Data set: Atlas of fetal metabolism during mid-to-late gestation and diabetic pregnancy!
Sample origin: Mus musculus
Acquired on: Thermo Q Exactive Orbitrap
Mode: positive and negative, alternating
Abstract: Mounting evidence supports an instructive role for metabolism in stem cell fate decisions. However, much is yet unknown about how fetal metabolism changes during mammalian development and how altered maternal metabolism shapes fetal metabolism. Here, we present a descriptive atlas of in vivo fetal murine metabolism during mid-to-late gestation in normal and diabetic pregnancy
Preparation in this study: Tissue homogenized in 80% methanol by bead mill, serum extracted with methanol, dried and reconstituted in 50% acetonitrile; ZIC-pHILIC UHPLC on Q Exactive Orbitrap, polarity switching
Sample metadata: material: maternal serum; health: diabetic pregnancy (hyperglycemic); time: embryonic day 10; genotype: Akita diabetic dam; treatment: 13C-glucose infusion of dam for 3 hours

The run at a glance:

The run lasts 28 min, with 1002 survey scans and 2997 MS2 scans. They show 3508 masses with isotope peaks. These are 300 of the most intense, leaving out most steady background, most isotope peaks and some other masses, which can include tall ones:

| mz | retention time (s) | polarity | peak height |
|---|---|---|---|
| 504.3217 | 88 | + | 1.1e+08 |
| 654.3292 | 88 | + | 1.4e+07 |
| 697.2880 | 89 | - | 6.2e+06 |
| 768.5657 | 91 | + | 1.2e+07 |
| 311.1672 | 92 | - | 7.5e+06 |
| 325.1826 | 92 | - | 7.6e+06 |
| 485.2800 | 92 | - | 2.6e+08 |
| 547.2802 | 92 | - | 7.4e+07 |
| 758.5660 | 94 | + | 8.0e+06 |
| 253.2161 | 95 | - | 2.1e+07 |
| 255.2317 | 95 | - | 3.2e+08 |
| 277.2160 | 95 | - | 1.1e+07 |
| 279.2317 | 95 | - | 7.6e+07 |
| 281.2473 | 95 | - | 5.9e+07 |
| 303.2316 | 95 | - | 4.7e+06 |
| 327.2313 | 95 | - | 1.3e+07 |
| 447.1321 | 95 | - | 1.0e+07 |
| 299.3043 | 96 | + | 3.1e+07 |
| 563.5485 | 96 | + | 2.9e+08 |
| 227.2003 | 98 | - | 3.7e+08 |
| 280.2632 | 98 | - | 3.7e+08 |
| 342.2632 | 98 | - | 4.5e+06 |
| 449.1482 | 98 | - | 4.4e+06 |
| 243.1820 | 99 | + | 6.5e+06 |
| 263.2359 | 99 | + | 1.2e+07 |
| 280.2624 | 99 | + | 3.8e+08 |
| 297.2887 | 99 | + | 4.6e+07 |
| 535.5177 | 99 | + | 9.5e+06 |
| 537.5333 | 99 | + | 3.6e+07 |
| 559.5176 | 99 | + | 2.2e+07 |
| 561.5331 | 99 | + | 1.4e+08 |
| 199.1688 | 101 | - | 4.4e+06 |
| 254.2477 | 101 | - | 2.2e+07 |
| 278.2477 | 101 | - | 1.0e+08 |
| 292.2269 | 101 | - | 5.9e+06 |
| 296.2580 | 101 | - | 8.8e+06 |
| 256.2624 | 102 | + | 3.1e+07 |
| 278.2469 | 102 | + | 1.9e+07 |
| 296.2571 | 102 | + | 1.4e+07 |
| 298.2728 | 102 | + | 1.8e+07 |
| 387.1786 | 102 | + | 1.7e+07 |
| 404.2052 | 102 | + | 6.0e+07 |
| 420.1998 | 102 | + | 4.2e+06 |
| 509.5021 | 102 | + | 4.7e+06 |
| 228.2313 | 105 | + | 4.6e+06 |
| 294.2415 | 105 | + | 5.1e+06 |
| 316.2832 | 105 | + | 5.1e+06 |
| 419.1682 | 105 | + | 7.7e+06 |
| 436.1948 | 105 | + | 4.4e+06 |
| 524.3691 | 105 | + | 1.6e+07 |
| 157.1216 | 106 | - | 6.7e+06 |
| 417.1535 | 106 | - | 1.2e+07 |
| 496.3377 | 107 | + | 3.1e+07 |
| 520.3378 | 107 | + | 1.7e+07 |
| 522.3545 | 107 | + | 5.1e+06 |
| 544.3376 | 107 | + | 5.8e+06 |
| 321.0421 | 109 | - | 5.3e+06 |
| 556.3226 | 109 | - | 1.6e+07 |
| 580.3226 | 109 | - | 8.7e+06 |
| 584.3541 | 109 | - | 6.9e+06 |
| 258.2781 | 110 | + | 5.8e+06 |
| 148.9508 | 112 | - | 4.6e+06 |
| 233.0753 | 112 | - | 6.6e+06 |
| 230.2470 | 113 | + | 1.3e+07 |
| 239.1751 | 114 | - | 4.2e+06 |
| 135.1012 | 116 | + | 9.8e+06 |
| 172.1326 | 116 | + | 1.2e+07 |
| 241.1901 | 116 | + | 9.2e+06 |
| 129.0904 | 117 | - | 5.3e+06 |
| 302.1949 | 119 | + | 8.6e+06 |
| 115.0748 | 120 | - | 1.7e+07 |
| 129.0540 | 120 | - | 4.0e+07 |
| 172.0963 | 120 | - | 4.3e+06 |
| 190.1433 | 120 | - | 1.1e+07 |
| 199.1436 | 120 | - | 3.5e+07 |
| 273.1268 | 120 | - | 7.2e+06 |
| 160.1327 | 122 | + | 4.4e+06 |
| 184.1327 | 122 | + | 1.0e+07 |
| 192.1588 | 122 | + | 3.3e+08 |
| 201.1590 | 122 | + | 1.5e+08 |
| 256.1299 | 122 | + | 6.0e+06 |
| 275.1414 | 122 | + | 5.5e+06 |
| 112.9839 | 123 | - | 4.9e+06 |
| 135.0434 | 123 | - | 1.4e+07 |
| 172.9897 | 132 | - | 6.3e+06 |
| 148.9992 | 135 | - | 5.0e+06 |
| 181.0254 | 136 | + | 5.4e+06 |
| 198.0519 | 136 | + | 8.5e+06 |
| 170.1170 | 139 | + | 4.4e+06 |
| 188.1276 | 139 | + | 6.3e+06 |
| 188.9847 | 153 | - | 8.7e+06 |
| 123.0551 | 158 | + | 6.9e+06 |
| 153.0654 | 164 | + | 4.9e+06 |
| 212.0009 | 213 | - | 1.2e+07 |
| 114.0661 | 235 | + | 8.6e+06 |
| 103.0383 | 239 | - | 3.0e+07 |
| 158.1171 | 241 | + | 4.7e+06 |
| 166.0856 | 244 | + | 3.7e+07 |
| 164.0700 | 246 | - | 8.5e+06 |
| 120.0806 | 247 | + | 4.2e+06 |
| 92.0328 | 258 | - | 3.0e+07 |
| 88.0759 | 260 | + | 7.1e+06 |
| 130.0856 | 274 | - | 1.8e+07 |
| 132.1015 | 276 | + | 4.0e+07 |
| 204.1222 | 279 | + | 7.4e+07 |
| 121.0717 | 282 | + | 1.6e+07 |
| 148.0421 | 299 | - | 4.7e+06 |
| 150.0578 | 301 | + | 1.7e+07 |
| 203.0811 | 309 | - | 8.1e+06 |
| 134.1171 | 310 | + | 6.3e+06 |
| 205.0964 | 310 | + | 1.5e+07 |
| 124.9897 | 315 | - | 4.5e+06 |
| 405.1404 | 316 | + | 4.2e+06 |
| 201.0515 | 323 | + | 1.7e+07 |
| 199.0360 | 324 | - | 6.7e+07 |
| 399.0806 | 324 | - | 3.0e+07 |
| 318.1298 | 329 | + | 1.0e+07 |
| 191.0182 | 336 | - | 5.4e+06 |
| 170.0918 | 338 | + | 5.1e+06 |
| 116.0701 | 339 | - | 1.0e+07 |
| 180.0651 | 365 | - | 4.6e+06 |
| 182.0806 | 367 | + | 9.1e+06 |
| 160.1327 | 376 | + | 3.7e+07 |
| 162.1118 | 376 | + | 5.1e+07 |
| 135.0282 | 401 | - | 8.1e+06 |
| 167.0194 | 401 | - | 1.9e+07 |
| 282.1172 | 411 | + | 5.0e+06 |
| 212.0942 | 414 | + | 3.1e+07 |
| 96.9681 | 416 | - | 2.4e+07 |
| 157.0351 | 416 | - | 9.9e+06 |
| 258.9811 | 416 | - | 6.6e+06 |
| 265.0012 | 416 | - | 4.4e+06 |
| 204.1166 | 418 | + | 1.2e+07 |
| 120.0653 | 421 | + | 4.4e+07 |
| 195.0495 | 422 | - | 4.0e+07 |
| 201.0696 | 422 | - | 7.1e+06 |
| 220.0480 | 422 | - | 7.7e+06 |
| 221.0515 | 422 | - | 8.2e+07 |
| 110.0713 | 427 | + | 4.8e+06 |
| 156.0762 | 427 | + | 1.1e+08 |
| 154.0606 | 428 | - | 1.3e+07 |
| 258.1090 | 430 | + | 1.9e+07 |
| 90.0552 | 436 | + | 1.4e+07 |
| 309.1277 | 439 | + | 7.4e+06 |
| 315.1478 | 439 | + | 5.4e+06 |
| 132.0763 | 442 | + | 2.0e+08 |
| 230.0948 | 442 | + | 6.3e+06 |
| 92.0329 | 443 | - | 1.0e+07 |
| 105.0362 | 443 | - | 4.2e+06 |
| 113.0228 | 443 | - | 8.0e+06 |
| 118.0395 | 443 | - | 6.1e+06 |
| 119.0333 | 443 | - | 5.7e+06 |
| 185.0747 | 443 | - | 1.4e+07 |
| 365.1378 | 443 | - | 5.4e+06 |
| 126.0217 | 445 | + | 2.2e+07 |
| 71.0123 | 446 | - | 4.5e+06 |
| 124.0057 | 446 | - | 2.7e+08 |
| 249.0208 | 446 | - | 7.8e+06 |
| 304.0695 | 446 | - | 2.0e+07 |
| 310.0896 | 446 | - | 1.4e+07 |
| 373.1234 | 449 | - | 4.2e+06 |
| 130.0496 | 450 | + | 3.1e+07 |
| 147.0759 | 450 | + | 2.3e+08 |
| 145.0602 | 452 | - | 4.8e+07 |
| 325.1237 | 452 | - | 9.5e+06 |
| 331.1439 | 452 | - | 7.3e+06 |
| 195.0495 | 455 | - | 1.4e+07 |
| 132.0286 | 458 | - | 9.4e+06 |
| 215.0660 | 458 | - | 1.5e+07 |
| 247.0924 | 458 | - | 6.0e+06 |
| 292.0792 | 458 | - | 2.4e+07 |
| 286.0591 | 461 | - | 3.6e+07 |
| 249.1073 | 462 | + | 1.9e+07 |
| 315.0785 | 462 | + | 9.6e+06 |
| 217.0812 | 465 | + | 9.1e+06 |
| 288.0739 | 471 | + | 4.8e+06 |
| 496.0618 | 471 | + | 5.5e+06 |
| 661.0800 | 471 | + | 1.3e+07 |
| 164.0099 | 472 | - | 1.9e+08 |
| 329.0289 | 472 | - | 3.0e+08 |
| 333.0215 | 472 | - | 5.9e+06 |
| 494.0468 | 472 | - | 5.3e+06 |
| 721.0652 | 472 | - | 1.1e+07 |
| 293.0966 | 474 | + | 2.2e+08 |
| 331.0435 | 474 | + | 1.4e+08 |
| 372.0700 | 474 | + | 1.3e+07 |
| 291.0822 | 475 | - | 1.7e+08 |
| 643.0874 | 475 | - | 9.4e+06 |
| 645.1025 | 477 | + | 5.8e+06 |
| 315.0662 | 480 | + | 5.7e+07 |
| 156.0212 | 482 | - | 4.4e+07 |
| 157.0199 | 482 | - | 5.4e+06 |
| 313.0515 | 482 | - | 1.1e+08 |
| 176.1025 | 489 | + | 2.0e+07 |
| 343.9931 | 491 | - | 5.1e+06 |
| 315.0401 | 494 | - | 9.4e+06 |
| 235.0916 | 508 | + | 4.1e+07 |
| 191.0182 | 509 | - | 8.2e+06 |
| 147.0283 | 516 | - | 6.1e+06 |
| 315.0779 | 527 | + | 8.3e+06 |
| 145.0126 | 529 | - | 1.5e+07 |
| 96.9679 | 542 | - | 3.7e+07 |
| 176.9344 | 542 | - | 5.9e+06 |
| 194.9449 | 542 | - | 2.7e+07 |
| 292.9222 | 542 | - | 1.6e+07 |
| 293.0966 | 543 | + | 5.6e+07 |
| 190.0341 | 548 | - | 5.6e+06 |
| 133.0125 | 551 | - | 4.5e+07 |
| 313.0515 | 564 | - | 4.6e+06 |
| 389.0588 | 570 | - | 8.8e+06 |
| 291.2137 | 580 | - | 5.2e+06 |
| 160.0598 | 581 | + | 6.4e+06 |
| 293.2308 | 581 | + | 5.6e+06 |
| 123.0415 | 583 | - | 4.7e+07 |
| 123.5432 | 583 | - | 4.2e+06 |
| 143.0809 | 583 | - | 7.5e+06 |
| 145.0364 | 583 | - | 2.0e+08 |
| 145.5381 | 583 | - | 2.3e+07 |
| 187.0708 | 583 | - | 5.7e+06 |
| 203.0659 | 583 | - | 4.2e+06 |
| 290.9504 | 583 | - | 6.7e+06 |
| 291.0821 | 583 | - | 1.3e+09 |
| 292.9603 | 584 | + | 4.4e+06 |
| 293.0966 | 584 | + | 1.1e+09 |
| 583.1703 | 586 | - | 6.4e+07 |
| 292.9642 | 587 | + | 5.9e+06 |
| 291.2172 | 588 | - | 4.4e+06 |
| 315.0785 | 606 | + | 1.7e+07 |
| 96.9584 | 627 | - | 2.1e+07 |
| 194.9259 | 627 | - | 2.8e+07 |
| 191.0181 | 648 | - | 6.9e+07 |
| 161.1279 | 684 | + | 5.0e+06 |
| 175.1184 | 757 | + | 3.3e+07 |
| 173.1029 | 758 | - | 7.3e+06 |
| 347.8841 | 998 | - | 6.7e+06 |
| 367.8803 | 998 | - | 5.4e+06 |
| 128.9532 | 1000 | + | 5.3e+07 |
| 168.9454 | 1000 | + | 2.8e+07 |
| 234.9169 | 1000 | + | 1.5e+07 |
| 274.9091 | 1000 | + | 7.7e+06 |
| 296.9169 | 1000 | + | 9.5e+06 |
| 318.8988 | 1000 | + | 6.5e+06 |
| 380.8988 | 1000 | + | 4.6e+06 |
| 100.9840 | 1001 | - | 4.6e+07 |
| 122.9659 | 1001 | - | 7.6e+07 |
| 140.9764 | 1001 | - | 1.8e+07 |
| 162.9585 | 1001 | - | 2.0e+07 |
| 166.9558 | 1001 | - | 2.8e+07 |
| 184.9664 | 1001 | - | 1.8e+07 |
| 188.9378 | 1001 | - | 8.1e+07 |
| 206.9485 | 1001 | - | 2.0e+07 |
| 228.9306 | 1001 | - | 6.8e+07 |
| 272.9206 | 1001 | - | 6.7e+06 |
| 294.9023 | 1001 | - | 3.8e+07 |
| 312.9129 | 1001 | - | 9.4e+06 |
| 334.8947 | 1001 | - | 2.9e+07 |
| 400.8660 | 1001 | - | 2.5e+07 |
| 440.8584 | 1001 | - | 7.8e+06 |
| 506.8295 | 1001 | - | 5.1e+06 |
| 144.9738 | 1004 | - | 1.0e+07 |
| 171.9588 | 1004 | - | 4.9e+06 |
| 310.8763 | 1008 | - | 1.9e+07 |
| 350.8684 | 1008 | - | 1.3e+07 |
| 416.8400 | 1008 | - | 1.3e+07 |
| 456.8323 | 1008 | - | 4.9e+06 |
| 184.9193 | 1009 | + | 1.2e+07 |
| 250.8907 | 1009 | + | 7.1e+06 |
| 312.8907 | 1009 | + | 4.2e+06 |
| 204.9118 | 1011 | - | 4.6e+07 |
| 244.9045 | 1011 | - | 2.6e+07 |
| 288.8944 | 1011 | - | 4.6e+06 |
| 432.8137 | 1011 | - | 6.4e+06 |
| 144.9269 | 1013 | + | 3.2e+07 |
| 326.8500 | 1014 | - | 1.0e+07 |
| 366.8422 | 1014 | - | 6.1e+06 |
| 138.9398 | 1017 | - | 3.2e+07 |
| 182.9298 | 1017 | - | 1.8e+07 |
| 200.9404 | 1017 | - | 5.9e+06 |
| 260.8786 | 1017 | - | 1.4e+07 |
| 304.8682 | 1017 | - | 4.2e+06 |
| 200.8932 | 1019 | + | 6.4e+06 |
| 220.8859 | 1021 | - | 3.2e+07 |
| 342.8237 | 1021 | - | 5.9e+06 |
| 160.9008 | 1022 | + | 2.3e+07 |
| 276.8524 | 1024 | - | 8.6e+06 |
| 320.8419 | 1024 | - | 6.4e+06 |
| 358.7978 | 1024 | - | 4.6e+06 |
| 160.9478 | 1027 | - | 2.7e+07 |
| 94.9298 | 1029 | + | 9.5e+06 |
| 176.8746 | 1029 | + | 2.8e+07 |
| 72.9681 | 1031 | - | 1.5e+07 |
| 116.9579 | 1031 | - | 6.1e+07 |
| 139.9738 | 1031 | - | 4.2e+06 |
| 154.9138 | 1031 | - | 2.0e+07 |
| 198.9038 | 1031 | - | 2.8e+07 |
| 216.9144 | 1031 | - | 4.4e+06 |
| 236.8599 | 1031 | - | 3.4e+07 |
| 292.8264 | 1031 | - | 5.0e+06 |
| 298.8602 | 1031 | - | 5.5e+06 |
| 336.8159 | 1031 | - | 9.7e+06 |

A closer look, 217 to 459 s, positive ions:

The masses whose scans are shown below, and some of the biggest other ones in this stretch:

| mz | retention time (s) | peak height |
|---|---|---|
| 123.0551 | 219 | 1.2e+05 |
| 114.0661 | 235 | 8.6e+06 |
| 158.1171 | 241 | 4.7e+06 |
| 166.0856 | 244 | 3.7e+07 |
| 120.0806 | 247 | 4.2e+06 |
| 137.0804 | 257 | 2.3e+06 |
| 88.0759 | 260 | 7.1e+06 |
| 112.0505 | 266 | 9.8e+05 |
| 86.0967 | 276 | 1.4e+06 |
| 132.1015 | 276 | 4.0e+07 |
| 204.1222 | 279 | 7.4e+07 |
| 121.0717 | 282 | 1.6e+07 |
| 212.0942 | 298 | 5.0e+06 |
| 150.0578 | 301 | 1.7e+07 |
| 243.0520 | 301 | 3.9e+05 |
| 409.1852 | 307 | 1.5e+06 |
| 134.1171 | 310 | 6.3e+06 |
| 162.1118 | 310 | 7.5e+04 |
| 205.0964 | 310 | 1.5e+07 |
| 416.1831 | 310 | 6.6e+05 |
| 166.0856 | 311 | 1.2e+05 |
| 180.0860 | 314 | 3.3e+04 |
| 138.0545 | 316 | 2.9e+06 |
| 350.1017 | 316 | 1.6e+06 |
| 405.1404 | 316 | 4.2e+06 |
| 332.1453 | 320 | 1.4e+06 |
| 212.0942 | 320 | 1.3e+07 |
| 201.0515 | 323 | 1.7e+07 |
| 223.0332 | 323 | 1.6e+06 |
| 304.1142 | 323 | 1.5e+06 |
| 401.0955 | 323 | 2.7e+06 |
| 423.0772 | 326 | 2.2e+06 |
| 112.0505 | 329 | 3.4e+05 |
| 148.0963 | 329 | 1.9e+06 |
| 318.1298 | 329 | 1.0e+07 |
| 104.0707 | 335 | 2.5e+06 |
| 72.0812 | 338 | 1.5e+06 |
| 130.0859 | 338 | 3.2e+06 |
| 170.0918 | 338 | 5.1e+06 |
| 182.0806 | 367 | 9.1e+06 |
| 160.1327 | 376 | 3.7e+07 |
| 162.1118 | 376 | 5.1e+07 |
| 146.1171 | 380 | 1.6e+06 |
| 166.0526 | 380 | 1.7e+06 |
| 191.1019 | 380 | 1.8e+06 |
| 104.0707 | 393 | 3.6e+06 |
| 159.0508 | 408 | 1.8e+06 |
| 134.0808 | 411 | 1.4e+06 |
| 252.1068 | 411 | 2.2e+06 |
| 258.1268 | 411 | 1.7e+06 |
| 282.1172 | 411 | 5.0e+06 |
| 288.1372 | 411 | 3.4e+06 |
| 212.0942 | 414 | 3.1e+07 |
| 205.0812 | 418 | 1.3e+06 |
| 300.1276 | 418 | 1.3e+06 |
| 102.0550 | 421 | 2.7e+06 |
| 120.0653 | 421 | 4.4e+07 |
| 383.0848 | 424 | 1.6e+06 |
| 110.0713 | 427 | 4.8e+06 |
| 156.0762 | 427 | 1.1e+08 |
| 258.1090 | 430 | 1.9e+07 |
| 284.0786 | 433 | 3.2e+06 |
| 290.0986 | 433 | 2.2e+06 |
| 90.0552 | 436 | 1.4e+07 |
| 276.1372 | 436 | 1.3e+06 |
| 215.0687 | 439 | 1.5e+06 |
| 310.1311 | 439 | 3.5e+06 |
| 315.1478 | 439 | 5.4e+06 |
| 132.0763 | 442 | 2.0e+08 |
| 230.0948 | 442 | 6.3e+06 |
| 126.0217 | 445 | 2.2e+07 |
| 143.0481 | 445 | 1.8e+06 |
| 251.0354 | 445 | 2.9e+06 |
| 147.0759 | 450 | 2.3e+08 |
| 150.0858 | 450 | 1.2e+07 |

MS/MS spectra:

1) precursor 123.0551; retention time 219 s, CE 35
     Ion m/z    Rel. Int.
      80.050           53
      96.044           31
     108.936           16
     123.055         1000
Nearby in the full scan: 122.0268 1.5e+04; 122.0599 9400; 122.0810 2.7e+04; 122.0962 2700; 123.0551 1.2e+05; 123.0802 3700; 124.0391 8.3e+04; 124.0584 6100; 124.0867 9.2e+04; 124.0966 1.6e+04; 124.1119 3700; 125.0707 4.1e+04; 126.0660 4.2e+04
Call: C6H7N2O+; most likely C6H6N2O as [M+H]+. No structure assigned.
Fragment ions: 123.055 precursor | 96.044 C5H6NO+ loss of HCN | 80.050 C5H6N+ loss of HNCO
Ranked candidates for C6H6N2O [M+H]+: Nicotinamide, NC(=O)c1cccnc1 (49%) | Isonicotinamide, NC(=O)c1ccncc1 (9%) | 4,5-dihydro-1H-pyrrolo[3,4-b]pyrrol-6-one, O=C1NCc2cc[nH]c21 (3%) | none of these (39%)

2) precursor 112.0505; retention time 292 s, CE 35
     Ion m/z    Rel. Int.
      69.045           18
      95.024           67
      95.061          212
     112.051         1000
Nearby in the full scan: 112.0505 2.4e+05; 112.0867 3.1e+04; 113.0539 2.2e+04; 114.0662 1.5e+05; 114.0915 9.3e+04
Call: The ion is C4H6N3O+.

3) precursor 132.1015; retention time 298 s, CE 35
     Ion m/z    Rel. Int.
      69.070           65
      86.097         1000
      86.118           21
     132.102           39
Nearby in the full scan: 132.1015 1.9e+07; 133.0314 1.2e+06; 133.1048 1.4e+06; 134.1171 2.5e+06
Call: C6H14NO2+; most likely C6H13NO2 as [M+H]+. No structure assigned. Class: Carboxylic acids and derivatives.
Fragment ions: 132.102 precursor | 86.097 C5H12N+ loss of CH2O2 | 69.070 C5H9+ loss of CH5NO2
Ranked candidates for C6H13NO2 [M+H]+: Leucine, CC(C)CC(N)C(=O)O (32%) | Isoleucine, CCC(C)C(N)C(=O)O (8%) | Norleucine, CCCCC(N)C(=O)O (4%) | none of these (56%)

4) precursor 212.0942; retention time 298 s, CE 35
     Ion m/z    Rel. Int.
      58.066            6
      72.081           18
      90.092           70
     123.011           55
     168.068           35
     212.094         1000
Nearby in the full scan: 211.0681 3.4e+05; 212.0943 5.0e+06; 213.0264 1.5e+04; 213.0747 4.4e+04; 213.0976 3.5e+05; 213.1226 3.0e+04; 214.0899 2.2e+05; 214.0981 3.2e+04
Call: The ion is C7H18NO4S+.
Fragment ions: 212.094 precursor | 168.068 C5H14NO3S+ loss of C2H4O | 123.011 C3H7O3S+ loss of C4H11NO | 90.092 C4H12NO+ | 72.081 C4H10N+ | 58.066 C3H8N+

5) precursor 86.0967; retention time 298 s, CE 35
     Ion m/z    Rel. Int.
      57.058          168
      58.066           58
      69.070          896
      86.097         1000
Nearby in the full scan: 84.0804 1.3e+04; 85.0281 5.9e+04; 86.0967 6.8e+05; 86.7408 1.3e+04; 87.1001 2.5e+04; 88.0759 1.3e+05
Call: Appears at about the same time as scan 3, which has this ion among its fragments, so it may be a piece broken off in the ion source. Without that clue: C5H12N+; most likely C5H11N as [M+H]+. No structure assigned.
Fragment ions: 86.097 precursor | 69.070 C5H9+ loss of NH3 | 58.066 C3H8N+ loss of C2H4

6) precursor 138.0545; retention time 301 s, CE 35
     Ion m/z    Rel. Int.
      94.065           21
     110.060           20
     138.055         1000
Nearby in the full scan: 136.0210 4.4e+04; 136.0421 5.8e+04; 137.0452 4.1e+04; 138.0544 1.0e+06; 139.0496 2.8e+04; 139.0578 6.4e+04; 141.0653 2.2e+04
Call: The ion is C7H8NO2+. A better scan would help confirm this.
Fragment ions: 138.055 precursor | 110.060 C6H8NO+ loss of CO | 94.065 C6H8N+ loss of CO2

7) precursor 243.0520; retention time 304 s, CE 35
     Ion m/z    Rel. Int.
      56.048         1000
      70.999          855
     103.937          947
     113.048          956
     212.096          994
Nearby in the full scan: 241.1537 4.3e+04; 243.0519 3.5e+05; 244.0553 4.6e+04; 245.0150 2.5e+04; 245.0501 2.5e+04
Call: The ion is C11H12KN2O2+. Another ion of the same compound would help confirm this.

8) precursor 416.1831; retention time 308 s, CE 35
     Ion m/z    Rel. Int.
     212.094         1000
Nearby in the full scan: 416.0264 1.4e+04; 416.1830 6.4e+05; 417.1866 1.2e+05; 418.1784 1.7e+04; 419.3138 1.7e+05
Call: Tentative formulas, best first: C18H30N3O6S+, score 0.44.

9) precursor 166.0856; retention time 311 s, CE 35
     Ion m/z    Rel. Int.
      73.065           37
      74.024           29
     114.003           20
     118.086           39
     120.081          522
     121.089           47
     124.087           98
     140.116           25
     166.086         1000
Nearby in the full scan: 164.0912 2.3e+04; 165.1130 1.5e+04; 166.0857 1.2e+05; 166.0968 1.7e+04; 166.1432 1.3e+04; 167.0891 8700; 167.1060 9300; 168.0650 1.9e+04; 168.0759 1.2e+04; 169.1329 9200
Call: Likely Phenylalanine, NC(Cc1ccccc1)C(=O)O (C9H11NO2, [M+H]+).
Fragment ions: 166.086 precursor | 120.081 C8H10N+ phenylalanine immonium | 74.024 C2H4NO2+ loss of C7H8 | 73.065 C4H9O+ loss of C5H3NO
Ranked candidates for C9H11NO2 [M+H]+: Phenylalanine, NC(Cc1ccccc1)C(=O)O (74%) | none of these (26%)

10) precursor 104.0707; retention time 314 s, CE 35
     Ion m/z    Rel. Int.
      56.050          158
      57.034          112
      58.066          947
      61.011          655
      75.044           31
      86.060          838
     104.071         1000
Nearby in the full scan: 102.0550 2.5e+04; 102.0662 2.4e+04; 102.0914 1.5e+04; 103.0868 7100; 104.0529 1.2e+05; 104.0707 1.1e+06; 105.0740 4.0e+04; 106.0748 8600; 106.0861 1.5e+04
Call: [M+H]+ of C4H9NO2; best candidate, uncertain: 3-aminoisobutanoic acid, CC(CN)C(=O)O.
Fragment ions: 104.071 precursor | 86.060 C4H8NO+ loss of H2O | 58.066 C3H8N+ loss of CH2O2 | 57.034 C3H5O+ loss of CH5NO | 56.050 C3H6N+ loss of CH4O2
Ranked candidates for C4H9NO2 [M+H]+: 3-aminoisobutanoic acid, CC(CN)C(=O)O (60%) | none of these (40%)

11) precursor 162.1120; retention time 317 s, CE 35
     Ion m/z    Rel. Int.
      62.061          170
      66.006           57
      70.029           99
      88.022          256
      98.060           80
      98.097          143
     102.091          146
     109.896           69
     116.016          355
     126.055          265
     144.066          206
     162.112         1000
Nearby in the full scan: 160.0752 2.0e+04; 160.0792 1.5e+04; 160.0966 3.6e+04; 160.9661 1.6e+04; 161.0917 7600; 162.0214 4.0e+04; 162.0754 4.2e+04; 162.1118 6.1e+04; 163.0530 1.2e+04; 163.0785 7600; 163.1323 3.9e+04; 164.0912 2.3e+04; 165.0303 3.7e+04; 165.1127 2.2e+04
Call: Best ion formula, uncertain: C7H16NO3+. The spectrum may be mixed.

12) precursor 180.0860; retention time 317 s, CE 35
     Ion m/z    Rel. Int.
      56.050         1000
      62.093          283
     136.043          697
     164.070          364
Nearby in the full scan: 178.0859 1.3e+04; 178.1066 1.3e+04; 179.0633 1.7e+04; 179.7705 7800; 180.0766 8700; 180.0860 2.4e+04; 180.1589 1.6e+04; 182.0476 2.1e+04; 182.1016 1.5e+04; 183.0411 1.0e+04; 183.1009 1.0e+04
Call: C6H14NO5+; most likely C6H13NO5 as [M+H]+. No structure assigned. Some main peaks are unassigned, so the spectrum may be mixed. The spectrum may be mixed.

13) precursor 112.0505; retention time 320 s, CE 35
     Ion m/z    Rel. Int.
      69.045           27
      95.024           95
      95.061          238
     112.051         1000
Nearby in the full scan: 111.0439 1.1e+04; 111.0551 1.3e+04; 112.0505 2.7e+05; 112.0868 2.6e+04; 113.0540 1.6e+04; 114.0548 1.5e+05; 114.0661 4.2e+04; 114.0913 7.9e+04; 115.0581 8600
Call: The ion is C4H6N3O+.

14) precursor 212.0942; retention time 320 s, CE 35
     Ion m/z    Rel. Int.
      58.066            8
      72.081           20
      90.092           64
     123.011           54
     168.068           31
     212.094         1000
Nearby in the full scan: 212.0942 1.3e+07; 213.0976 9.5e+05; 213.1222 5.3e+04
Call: The ion is C7H18NO4S+.
Fragment ions: 212.094 precursor | 168.068 C5H14NO3S+ loss of C2H4O | 123.011 C3H7O3S+ loss of C4H11NO | 90.092 C4H12NO+ | 72.081 C4H10N+ | 58.066 C3H8N+

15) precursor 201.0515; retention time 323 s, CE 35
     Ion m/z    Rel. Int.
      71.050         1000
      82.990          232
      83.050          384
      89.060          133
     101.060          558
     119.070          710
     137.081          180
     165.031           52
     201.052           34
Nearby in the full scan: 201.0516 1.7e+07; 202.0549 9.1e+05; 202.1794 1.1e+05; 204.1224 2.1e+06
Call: Likely OCC(CO)(CO)COP(O)O (C5H13O6P, [M+H]+).
Fragment ions: 201.052 precursor | 165.031 C5H10O4P+ loss of 2 H2O | 119.070 C5H11O3+ (*CC(CO)(CO)CO) | 101.060 C5H9O2+ | 89.060 C4H9O2+ | 83.050 C5H7O+ | 82.990 H4O3P+ | 71.050 C4H7O+
Ranked candidates for C5H13O6P [M+H]+: OCC(CO)(CO)COP(O)O (72%) | none of these (28%)

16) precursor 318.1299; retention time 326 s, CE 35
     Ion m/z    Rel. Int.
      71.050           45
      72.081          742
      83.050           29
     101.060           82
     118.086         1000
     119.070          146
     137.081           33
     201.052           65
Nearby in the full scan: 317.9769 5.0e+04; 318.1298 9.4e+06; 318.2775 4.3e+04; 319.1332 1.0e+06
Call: Tentative formulas, best first: C10H25NO8P+, score 0.58. The first would be C10H24NO8P as [M+H]+. Assuming C10H25NO8P+: assigned ions: 201.052 C5H14O6P+, 119.070 C5H11O3+, 118.086 C5H12NO2+, 101.060 C5H9O2+, 72.081 C4H10N+, 71.050 C4H7O+.

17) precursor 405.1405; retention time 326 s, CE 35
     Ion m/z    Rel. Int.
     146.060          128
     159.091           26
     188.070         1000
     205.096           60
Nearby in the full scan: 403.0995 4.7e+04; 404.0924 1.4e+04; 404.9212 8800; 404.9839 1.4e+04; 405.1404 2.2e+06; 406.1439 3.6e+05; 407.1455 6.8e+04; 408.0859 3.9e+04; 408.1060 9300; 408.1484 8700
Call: Tentative formulas, best first: C21H22N2NaO5+, score 0.60. The first would be C21H22N2O5 as [M+Na]+. Assuming C21H22N2NaO5+: fragments: 205.096 C11H13N2O2+, 188.070 C11H10NO2+, 146.060 C9H8NO+.

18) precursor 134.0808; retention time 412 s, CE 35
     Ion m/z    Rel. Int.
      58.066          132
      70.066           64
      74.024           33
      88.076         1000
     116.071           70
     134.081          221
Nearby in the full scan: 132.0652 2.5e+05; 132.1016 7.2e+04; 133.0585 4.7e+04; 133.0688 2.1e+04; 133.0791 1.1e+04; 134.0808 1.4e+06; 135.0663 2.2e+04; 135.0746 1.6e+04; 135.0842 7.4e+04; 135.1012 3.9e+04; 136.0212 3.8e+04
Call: C5H12NO3+; most likely C5H11NO3 as [M+H]+. No structure assigned. Class: Carboxylic acids and derivatives.
Fragment ions: 134.081 precursor | 116.071 C5H10NO2+ loss of H2O | 88.076 C4H10NO+ loss of CH2O2 | 70.066 C4H8N+ loss of CH2O2 + H2O | 58.066 C3H8N+ loss of C2H4O3
Ranked candidates for C5H11NO3 [M+H]+: 2-amino-4-hydroxypentanoic acid, CC(O)CC(N)C(=O)O (14%) | CCC(O)C(N)C(=O)O (4%) | 2-Amino-4-hydroxy-3-methylbutanoic acid, CC(CO)C(N)C(=O)O (4%) | NC(CCCO)C(=O)O (4%) | none of these (74%)

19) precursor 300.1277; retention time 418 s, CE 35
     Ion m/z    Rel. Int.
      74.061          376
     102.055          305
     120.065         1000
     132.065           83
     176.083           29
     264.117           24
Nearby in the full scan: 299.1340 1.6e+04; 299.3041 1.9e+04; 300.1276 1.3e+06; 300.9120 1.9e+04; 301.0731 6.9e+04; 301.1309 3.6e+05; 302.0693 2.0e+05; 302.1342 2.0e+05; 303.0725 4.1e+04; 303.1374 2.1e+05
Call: The ion is C10H22NO9+. Another ion of the same compound would help confirm this.
Fragment ions: 132.065 C5H10NO3+ | 120.065 C4H10NO3+ | 102.055 C4H8NO2+ | 74.061 C3H8NO+

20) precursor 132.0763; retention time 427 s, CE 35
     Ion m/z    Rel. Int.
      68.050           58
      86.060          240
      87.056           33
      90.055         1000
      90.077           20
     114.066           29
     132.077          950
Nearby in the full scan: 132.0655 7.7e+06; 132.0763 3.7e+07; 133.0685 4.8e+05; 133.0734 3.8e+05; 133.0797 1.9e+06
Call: [M+H]+, C4H9N3O2, CN(CC(=O)O)C(=N)N, Creatine [level 2].
Fragment ions: 132.077 precursor | 114.066 C4H8N3O+ loss of H2O | 90.055 C3H8NO2+ loss of CH2N2 | 87.056 C3H7N2O+ loss of CH3NO

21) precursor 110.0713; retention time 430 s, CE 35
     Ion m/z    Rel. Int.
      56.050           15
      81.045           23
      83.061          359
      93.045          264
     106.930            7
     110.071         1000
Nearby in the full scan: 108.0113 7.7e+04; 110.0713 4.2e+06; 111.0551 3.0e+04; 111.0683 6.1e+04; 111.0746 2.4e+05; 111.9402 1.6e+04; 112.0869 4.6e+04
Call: C5H8N3+; most likely C5H7N3 as [M+H]+. No structure assigned.
Fragment ions: 110.071 precursor | 93.045 C5H5N2+ loss of NH3 | 83.061 C4H7N2+ loss of HCN | 81.045 C4H5N2+ loss of CH3N | 56.050 C3H6N+ loss of C2H2N2
Ranked candidates for C5H7N3 [M+H]+: 2-(1H-imidazol-5-yl)ethenamine, NC=Cc1cnc[nH]1 (7%) | 3,4-diaminopyridine, N=c1cc[nH]cc1N (4%) | none of these (89%)

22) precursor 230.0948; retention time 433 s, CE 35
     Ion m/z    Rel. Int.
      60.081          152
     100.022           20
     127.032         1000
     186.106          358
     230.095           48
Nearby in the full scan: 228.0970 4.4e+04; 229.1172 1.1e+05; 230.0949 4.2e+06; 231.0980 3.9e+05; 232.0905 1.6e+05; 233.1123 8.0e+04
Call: [M+H]+ of Ergothioneine (C9H15N3O2S); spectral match. C[N+](C)(C)C(Cc1c[nH]c(=S)[nH]1)C(=O)[O-].
Fragment ions: 230.095 precursor | 186.106 C8H16N3S+ loss of CO2 | 127.032 C5H7N2S+ | 100.022 C4H6NS+ | 60.081 C3H10N+ protonated trimethylamine

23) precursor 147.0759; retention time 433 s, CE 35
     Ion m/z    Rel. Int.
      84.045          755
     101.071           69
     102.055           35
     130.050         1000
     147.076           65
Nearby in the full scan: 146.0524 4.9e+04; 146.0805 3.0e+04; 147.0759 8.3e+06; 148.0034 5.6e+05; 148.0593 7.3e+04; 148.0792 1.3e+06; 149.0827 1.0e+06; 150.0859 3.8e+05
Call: Neutral formula C5H10N2O3 ([M+H]+); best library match Glutamine, SMILES NC(=O)CCC(N)C(=O)O.
Fragment ions: 147.076 precursor | 130.050 C5H8NO3+ loss of NH3 | 102.055 C4H8NO2+ loss of CH3NO | 101.071 C4H9N2O+ loss of CH2O2 | 84.045 C4H6NO+ loss of CH5NO2

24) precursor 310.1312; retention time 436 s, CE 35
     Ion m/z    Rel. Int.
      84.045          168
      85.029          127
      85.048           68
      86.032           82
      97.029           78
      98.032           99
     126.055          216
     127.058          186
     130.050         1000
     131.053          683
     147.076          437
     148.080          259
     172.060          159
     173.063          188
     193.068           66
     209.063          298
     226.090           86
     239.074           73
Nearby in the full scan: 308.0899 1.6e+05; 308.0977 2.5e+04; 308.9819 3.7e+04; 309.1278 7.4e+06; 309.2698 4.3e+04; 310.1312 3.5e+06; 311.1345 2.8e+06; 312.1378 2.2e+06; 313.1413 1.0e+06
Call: C11H21N2O8+; most likely C11H20N2O8 as [M+H]+. No structure assigned. Class: Carboxylic acids and derivatives. What was isolated is the M+1 isotope of that ion.

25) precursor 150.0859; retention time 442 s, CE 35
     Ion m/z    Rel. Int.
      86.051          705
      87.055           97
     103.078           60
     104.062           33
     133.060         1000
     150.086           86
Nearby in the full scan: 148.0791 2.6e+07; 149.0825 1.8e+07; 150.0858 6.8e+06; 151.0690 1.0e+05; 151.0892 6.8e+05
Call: The ion is C4H12N3O3+. Another ion of the same compound would help confirm this.
Fragment ions: 150.086 precursor | 133.060 C4H9N2O3+ loss of NH3

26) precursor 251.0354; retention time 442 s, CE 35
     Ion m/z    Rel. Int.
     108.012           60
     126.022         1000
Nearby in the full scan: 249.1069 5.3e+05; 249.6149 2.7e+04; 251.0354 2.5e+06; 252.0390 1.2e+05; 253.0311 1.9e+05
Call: The ion is C4H15N2O6S2+.
Fragment ions: 126.022 C2H8NO3S+ | 108.012 C2H6NO2S+

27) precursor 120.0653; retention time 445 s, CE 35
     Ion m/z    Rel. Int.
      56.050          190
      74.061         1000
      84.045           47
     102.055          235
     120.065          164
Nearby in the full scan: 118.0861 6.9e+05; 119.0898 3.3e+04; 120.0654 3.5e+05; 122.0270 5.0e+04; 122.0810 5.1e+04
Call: C4H10NO3+; most likely C4H9NO3 as [M+H]+. No structure assigned.
Fragment ions: 120.065 precursor | 102.055 C4H8NO2+ loss of H2O | 84.045 C4H6NO+ loss of 2 H2O | 74.061 C3H8NO+ loss of CH2O2 | 56.050 C3H6N+ loss of CH2O2 + H2O
Ranked candidates for C4H9NO3 [M+H]+: threonine, CC(O)C(N)C(=O)O (16%) | none of these (84%)

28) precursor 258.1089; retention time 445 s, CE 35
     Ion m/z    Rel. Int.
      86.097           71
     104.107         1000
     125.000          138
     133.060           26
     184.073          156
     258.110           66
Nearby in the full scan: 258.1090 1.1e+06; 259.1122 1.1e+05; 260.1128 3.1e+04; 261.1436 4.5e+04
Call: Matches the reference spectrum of Glycero-3-phosphocholine. Formula C8H20NO6P, ion [M+H]+, structure C[N+](C)(C)CCOP(=O)([O-])OCC(O)CO.
Fragment ions: 258.110 precursor | 184.073 C5H15NO4P+ loss of C3H6O2 | 125.000 C2H6O4P+ | 104.107 C5H14NO+ | 86.097 C5H12N+

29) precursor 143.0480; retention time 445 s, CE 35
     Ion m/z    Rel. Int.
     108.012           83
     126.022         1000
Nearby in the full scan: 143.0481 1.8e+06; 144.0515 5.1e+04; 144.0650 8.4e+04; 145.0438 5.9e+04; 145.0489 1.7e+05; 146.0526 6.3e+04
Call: Likely Taurine, NCCS(=O)(=O)O (C2H7NO3S, [M+NH4]+).
Fragment ions: 126.022 C2H8NO3S+ loss of NH3 | 108.012 C2H6NO2S+ loss of H2O + NH3
Ranked candidates for C2H7NO3S [M+NH4]+: Taurine, NCCS(=O)(=O)O (78%) | none of these (22%)

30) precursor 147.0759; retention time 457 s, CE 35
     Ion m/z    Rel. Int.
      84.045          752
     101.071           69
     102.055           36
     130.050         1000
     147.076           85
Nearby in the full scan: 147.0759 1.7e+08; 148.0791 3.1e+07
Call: Level 2: Glutamine | C5H10N2O3 | [M+H]+ | NC(=O)CCC(N)C(=O)O.
Fragment ions: 147.076 precursor | 130.050 C5H8NO3+ loss of NH3 | 102.055 C4H8NO2+ loss of CH3NO | 101.071 C4H9N2O+ loss of CH2O2 | 84.045 C4H6NO+ loss of CH5NO2

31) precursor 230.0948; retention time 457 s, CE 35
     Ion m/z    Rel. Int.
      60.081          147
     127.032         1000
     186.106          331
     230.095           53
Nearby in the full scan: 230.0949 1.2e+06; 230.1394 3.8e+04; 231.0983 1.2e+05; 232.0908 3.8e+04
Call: Neutral formula C9H15N3O2S ([M+H]+); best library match Ergothioneine, SMILES [nH]1c(CC(C(=O)[O-])[N+](C)(C)C)c[nH]c1=S.
Fragment ions: 230.095 precursor | 186.106 C8H16N3S+ loss of CO2 | 127.032 C5H7N2S+ | 60.081 C3H10N+ protonated trimethylamine

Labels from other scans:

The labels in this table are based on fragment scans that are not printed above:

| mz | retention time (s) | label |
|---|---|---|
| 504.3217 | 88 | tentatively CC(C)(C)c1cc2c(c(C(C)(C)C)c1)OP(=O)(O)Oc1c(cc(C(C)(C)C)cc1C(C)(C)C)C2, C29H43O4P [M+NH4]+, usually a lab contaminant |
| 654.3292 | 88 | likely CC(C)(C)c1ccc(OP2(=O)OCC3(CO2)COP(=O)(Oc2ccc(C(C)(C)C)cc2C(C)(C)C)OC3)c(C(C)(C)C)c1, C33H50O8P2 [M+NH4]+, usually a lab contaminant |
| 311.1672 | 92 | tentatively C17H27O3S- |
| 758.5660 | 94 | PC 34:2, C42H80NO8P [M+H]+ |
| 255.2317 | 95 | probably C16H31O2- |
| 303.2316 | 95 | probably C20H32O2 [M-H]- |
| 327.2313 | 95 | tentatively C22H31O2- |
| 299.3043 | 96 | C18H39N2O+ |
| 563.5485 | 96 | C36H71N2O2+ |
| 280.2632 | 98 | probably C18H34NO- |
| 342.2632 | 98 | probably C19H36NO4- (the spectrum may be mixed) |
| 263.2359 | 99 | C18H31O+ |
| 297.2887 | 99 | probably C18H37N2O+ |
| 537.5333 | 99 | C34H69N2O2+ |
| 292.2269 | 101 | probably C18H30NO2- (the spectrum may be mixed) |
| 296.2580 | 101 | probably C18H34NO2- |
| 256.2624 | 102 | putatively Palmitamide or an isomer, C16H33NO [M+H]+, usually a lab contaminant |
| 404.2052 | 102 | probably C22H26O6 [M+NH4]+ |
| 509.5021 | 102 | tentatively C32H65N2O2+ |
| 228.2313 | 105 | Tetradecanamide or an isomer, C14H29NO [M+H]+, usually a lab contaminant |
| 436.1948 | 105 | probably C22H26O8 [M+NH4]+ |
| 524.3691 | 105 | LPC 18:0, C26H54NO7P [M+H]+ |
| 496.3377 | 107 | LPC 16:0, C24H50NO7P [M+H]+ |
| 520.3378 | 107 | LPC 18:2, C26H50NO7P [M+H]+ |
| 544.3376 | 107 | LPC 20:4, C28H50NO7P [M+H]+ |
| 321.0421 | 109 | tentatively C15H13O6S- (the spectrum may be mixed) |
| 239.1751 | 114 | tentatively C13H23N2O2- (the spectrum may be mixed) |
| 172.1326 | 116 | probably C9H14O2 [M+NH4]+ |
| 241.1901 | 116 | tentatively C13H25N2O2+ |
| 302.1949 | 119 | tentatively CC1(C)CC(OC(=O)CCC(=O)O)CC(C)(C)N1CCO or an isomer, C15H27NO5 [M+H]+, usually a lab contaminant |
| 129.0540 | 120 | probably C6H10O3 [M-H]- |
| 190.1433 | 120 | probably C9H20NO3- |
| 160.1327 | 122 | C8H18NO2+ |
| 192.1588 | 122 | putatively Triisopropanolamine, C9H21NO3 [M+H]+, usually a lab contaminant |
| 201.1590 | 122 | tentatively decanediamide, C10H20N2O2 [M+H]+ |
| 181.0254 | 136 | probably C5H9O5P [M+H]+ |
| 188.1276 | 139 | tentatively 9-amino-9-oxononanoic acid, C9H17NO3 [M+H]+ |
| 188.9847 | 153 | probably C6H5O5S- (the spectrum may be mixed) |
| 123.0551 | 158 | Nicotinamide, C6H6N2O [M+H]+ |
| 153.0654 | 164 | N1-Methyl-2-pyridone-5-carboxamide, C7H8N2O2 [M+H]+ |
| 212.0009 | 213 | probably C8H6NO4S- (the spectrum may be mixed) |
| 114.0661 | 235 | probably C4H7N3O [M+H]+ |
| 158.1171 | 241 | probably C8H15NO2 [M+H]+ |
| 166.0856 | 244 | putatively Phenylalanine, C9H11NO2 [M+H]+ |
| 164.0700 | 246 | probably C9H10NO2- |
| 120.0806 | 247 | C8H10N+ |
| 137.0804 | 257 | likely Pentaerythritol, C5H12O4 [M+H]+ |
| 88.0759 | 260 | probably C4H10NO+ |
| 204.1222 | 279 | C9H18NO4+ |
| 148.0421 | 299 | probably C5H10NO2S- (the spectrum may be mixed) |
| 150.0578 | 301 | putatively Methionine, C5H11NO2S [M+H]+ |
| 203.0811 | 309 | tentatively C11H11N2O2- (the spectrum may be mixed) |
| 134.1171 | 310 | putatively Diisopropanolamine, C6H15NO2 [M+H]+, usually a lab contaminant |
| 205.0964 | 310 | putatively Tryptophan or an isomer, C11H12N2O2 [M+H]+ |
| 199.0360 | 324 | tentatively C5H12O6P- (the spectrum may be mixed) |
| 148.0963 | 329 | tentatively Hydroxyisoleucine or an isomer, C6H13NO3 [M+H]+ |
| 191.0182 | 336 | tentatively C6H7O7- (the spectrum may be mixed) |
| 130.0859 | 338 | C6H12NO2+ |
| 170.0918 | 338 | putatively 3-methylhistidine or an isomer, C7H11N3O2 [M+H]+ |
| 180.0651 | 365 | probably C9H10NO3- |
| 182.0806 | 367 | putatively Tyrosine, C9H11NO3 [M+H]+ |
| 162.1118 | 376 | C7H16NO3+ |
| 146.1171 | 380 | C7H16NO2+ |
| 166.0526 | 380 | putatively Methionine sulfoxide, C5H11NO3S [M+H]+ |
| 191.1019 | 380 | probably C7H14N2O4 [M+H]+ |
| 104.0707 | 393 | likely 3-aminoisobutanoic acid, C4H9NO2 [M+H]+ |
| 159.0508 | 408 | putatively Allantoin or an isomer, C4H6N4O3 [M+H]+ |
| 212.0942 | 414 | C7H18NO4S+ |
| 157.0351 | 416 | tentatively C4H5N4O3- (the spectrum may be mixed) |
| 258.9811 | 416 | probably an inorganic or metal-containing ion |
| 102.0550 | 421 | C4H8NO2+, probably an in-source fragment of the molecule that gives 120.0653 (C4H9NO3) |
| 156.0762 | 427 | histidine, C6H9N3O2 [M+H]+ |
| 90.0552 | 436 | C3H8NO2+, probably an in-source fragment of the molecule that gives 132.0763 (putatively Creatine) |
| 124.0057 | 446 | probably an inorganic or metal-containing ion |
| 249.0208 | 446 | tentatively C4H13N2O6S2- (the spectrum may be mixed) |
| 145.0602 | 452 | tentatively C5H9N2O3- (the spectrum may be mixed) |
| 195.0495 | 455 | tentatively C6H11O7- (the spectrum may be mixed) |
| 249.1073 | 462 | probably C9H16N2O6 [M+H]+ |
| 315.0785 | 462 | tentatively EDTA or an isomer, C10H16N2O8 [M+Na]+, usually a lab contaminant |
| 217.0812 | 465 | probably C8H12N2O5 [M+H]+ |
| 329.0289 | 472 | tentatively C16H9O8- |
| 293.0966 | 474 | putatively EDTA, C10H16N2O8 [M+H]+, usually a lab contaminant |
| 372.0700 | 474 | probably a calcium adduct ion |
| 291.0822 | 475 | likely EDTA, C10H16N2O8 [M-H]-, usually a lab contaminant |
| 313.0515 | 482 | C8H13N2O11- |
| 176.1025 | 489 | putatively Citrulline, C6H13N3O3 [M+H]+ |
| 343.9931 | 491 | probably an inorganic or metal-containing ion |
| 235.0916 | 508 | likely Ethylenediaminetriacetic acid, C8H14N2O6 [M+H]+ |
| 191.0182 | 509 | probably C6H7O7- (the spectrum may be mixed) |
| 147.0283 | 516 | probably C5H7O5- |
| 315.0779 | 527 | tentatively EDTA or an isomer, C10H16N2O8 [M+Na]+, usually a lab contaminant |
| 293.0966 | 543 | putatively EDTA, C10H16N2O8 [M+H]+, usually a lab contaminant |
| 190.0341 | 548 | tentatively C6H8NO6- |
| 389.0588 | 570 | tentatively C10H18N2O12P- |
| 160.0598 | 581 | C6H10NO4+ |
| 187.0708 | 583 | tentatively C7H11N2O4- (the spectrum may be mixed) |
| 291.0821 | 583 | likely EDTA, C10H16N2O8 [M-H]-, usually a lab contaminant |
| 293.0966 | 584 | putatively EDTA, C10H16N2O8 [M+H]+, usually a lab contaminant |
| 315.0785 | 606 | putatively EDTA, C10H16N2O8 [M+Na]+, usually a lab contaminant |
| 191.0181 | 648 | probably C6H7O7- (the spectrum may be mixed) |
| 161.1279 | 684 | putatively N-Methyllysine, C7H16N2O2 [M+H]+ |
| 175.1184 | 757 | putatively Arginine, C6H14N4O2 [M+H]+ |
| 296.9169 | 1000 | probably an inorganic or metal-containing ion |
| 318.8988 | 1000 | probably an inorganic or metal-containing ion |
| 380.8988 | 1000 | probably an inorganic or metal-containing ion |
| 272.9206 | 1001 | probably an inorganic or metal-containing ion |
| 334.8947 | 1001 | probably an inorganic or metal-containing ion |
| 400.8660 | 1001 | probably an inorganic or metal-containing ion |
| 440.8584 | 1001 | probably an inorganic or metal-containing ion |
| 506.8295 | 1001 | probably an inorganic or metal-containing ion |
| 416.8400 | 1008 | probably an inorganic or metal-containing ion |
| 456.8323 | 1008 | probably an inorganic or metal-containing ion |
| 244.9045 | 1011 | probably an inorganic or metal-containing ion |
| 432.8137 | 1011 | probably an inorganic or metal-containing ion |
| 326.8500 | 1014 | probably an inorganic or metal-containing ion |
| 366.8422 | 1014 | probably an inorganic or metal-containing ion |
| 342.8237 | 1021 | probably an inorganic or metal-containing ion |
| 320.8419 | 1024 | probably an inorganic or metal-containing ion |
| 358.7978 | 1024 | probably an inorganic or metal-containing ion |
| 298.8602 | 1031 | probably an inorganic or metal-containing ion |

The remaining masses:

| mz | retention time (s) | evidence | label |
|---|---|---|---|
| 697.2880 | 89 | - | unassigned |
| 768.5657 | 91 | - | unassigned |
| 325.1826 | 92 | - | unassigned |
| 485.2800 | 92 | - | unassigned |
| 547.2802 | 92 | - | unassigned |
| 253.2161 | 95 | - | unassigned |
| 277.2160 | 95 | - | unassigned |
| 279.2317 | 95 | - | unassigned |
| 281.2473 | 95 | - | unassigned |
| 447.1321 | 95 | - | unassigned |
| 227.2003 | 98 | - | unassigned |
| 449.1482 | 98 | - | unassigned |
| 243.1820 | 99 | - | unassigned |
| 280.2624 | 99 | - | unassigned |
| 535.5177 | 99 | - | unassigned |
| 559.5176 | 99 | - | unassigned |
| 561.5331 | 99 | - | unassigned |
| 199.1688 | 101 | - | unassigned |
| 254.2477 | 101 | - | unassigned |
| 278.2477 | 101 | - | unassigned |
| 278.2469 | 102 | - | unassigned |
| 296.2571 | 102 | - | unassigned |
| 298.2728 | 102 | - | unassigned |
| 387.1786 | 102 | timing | probably [M+H]+ of the molecule that gives 404.2052 (C22H26O6) |
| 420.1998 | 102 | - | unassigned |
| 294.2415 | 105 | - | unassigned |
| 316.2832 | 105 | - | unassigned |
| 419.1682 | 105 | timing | probably [M+H]+ of the molecule that gives 436.1948 (C22H26O8) |
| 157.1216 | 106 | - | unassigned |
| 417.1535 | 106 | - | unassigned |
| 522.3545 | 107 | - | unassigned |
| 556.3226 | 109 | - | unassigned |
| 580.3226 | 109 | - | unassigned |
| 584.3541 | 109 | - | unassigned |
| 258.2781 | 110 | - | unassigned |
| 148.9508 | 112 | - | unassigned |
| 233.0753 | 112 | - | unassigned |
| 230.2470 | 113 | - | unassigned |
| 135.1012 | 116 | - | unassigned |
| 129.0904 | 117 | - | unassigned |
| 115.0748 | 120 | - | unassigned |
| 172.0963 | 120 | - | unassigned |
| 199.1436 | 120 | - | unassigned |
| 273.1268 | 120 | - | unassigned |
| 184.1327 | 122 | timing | probably [M+H-NH3]+ of the molecule that gives 201.1590 (tentatively decanediamide) |
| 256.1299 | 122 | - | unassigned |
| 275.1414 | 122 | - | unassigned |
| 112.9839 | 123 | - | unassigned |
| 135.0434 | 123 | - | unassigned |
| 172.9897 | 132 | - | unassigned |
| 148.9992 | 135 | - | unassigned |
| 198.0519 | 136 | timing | probably [M+NH4]+ of the molecule that gives 181.0254 (C5H9O5P) |
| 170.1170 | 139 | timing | probably [M+H-H2O]+ of the molecule that gives 188.1276 (tentatively 9-amino-9-oxononanoic acid) |
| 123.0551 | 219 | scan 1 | probably C6H6N2O [M+H]+ |
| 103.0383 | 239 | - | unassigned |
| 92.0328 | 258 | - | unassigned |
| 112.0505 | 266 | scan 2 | probably C4H6N3O+ |
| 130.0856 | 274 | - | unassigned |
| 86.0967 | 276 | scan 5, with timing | C5H12N+, probably an in-source fragment of the molecule that gives 132.1015 (C6H13NO2) |
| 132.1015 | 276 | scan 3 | probably C6H13NO2 [M+H]+ |
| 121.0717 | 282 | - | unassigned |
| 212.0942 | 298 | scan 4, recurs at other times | C7H18NO4S+ (perhaps background, or a peak's tail) |
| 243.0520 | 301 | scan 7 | probably C11H12KN2O2+ |
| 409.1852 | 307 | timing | probably [2M+H]+ of the molecule that gives 205.0964 (putatively Tryptophan or an isomer) |
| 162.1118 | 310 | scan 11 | tentatively C7H16NO3+ (the spectrum may be mixed) |
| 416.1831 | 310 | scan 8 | unassigned |
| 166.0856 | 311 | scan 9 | likely Phenylalanine, C9H11NO2 [M+H]+ |
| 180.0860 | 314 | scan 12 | probably C6H13NO5 [M+H]+ (the spectrum may be mixed) |
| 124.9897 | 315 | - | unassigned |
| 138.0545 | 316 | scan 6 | probably C7H8NO2+ |
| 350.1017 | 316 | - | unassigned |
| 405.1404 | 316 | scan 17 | unassigned |
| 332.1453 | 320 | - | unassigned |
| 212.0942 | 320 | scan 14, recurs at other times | C7H18NO4S+ (perhaps background, or a peak's tail) |
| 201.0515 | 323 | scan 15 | likely OCC(CO)(CO)COP(O)O, C5H13O6P [M+H]+, usually a lab contaminant |
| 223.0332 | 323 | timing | probably [M+Na]+ of the molecule that gives 201.0515 (likely OCC(CO)(CO)COP(O)O), usually a lab contaminant |
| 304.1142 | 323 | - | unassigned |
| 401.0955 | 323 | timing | probably [2M+H]+ of the molecule that gives 201.0515 (likely OCC(CO)(CO)COP(O)O), usually a lab contaminant |
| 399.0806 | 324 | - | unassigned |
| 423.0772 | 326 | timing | probably [2M+Na]+ of the molecule that gives 201.0515 (likely OCC(CO)(CO)COP(O)O), usually a lab contaminant |
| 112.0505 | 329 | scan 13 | probably C4H6N3O+ |
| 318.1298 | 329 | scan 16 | unassigned |
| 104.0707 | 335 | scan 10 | tentatively 3-aminoisobutanoic acid, C4H9NO2 [M+H]+ |
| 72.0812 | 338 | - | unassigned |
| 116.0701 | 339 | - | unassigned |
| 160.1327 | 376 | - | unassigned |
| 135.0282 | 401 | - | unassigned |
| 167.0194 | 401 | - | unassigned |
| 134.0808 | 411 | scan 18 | probably C5H11NO3 [M+H]+ |
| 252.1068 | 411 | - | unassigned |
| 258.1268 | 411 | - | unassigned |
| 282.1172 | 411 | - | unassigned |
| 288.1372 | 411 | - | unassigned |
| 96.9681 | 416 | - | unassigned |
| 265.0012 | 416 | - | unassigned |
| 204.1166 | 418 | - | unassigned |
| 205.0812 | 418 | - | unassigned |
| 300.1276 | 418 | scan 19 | probably C10H22NO9+ |
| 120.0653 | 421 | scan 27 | probably C4H9NO3 [M+H]+ |
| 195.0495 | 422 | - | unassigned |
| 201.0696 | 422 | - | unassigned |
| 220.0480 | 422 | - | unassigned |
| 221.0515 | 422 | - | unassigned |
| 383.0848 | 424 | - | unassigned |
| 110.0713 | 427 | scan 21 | probably C5H7N3 [M+H]+ |
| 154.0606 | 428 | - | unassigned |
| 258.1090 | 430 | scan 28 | putatively Glycero-3-phosphocholine, C8H20NO6P [M+H]+ |
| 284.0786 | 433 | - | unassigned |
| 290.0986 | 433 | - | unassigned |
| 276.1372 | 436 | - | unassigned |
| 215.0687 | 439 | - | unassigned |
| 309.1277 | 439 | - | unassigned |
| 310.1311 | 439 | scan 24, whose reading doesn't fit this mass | unassigned |
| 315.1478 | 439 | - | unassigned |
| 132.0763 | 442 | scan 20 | putatively Creatine, C4H9N3O2 [M+H]+ |
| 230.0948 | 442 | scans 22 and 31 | putatively Ergothioneine, C9H15N3O2S [M+H]+ |
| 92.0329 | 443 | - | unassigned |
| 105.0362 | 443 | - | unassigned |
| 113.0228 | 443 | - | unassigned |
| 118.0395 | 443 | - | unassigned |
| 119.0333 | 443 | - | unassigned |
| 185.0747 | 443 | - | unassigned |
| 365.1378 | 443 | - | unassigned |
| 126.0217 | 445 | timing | probably [M+H]+ of the molecule that gives 143.0481 (likely Taurine) |
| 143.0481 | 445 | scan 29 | likely Taurine, C2H7NO3S [M+NH4]+ |
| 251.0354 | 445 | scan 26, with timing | probably [2M+H]+ of the molecule that gives 143.0481 (likely Taurine) |
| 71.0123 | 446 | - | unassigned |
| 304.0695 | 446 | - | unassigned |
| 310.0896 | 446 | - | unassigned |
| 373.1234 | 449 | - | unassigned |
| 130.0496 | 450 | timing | probably [M+H-NH3]+ of the molecule that gives 147.0759 (putatively Glutamine) |
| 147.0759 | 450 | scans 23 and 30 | putatively Glutamine, C5H10N2O3 [M+H]+ |
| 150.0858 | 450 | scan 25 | probably C4H12N3O3+ |
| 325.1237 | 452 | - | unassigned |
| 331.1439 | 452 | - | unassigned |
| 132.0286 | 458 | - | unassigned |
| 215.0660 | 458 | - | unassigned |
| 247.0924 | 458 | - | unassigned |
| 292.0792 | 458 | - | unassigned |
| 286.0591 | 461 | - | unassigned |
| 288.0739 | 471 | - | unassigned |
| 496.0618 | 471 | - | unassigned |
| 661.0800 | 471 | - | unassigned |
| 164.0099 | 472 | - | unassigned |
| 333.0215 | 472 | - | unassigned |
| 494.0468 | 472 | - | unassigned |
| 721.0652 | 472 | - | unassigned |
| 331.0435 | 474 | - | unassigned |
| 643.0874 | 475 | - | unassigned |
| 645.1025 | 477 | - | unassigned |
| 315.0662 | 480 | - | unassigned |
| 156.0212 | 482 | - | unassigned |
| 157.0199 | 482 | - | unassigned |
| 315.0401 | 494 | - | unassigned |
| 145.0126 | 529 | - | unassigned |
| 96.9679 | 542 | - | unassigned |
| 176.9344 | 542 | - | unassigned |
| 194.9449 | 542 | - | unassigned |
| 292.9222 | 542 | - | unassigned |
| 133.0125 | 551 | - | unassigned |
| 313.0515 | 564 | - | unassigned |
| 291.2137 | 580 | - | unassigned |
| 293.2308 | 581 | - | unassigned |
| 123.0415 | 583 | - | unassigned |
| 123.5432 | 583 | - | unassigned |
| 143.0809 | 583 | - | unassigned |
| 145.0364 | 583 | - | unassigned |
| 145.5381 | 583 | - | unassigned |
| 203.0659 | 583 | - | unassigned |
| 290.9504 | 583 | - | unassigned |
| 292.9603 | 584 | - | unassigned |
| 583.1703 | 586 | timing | probably [2M-H]- of the molecule that gives 291.0821 (likely EDTA), usually a lab contaminant |
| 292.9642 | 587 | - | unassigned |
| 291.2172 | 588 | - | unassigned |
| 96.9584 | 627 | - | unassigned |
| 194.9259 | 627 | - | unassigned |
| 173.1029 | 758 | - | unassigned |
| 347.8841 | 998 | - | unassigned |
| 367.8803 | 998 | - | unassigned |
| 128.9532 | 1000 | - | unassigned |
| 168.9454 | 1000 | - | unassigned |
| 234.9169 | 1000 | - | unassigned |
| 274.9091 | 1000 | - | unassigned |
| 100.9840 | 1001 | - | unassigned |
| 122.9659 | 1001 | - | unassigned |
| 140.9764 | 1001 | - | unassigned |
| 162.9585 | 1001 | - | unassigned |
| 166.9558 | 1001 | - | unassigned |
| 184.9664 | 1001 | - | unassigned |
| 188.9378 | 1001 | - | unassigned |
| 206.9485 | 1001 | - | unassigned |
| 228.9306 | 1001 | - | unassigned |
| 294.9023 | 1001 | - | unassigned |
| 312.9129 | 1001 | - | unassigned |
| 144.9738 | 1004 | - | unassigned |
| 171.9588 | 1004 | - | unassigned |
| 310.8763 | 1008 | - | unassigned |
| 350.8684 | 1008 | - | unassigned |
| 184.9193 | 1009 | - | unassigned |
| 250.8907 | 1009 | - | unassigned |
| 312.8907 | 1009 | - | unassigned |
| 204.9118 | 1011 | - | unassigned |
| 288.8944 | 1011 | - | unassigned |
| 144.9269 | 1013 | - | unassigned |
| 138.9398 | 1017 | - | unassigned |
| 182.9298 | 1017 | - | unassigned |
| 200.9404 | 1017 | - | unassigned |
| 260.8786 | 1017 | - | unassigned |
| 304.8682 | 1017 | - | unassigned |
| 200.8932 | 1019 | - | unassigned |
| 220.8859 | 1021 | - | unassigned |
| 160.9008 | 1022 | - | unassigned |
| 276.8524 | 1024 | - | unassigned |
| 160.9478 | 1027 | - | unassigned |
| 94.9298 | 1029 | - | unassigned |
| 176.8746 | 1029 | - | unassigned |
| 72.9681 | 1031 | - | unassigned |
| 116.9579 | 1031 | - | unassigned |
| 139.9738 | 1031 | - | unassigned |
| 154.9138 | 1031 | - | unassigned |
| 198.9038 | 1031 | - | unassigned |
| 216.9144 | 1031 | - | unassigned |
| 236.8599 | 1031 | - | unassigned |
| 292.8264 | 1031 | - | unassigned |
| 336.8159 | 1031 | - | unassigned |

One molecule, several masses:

- At 102 s, 2 masses probably come from one molecule, C22H26O6: 404.2052 [M+NH4]+ and 387.1786 [M+H]+.
- At 105 s, 2 masses probably come from one molecule, C22H26O8: 436.1948 [M+NH4]+ and 419.1682 [M+H]+.
- At 122 s, 2 masses probably come from one molecule, tentatively decanediamide (C10H20N2O2): 201.1590 [M+H]+ and 184.1327 [M+H-NH3]+.
- At 136 s, 2 masses probably come from one molecule, C5H9O5P: 181.0254 [M+H]+ and 198.0519 [M+NH4]+.
- At 139 s, 2 masses probably come from one molecule, tentatively 9-amino-9-oxononanoic acid (C9H17NO3): 188.1276 [M+H]+ and 170.1170 [M+H-H2O]+.
- At 276 s, 2 masses probably come from one molecule, C6H13NO2: 132.1015 [M+H]+ and 86.0967 fragment.
- At 310 s, 2 masses probably come from one molecule, putatively Tryptophan or an isomer (C11H12N2O2): 205.0964 [M+H]+ and 409.1852 [2M+H]+.
- At 323 s, 4 masses probably come from one molecule, likely OCC(CO)(CO)COP(O)O (C5H13O6P), usually a lab contaminant: 201.0515 [M+H]+, 223.0332 [M+Na]+, 401.0955 [2M+H]+ and 423.0772 [2M+Na]+.
- At 421 s, 2 masses probably come from one molecule, C4H9NO3: 120.0653 [M+H]+ and 102.0550 fragment.
- At 442 s, 2 masses probably come from one molecule, putatively Creatine (C4H9N3O2): 132.0763 [M+H]+ and 90.0552 fragment.
- At 445 s, 3 masses probably come from one molecule, likely Taurine (C2H7NO3S): 143.0481 [M+NH4]+, 126.0217 [M+H]+ and 251.0354 [2M+H]+.
- At 450 s, 2 masses probably come from one molecule, putatively Glutamine (C5H10N2O3): 147.0759 [M+H]+ and 130.0496 [M+H-NH3]+.
- At 583 s, 2 masses probably come from one molecule, likely EDTA (C10H16N2O8), usually a lab contaminant: 291.0821 [M-H]- and 583.1703 [2M-H]-.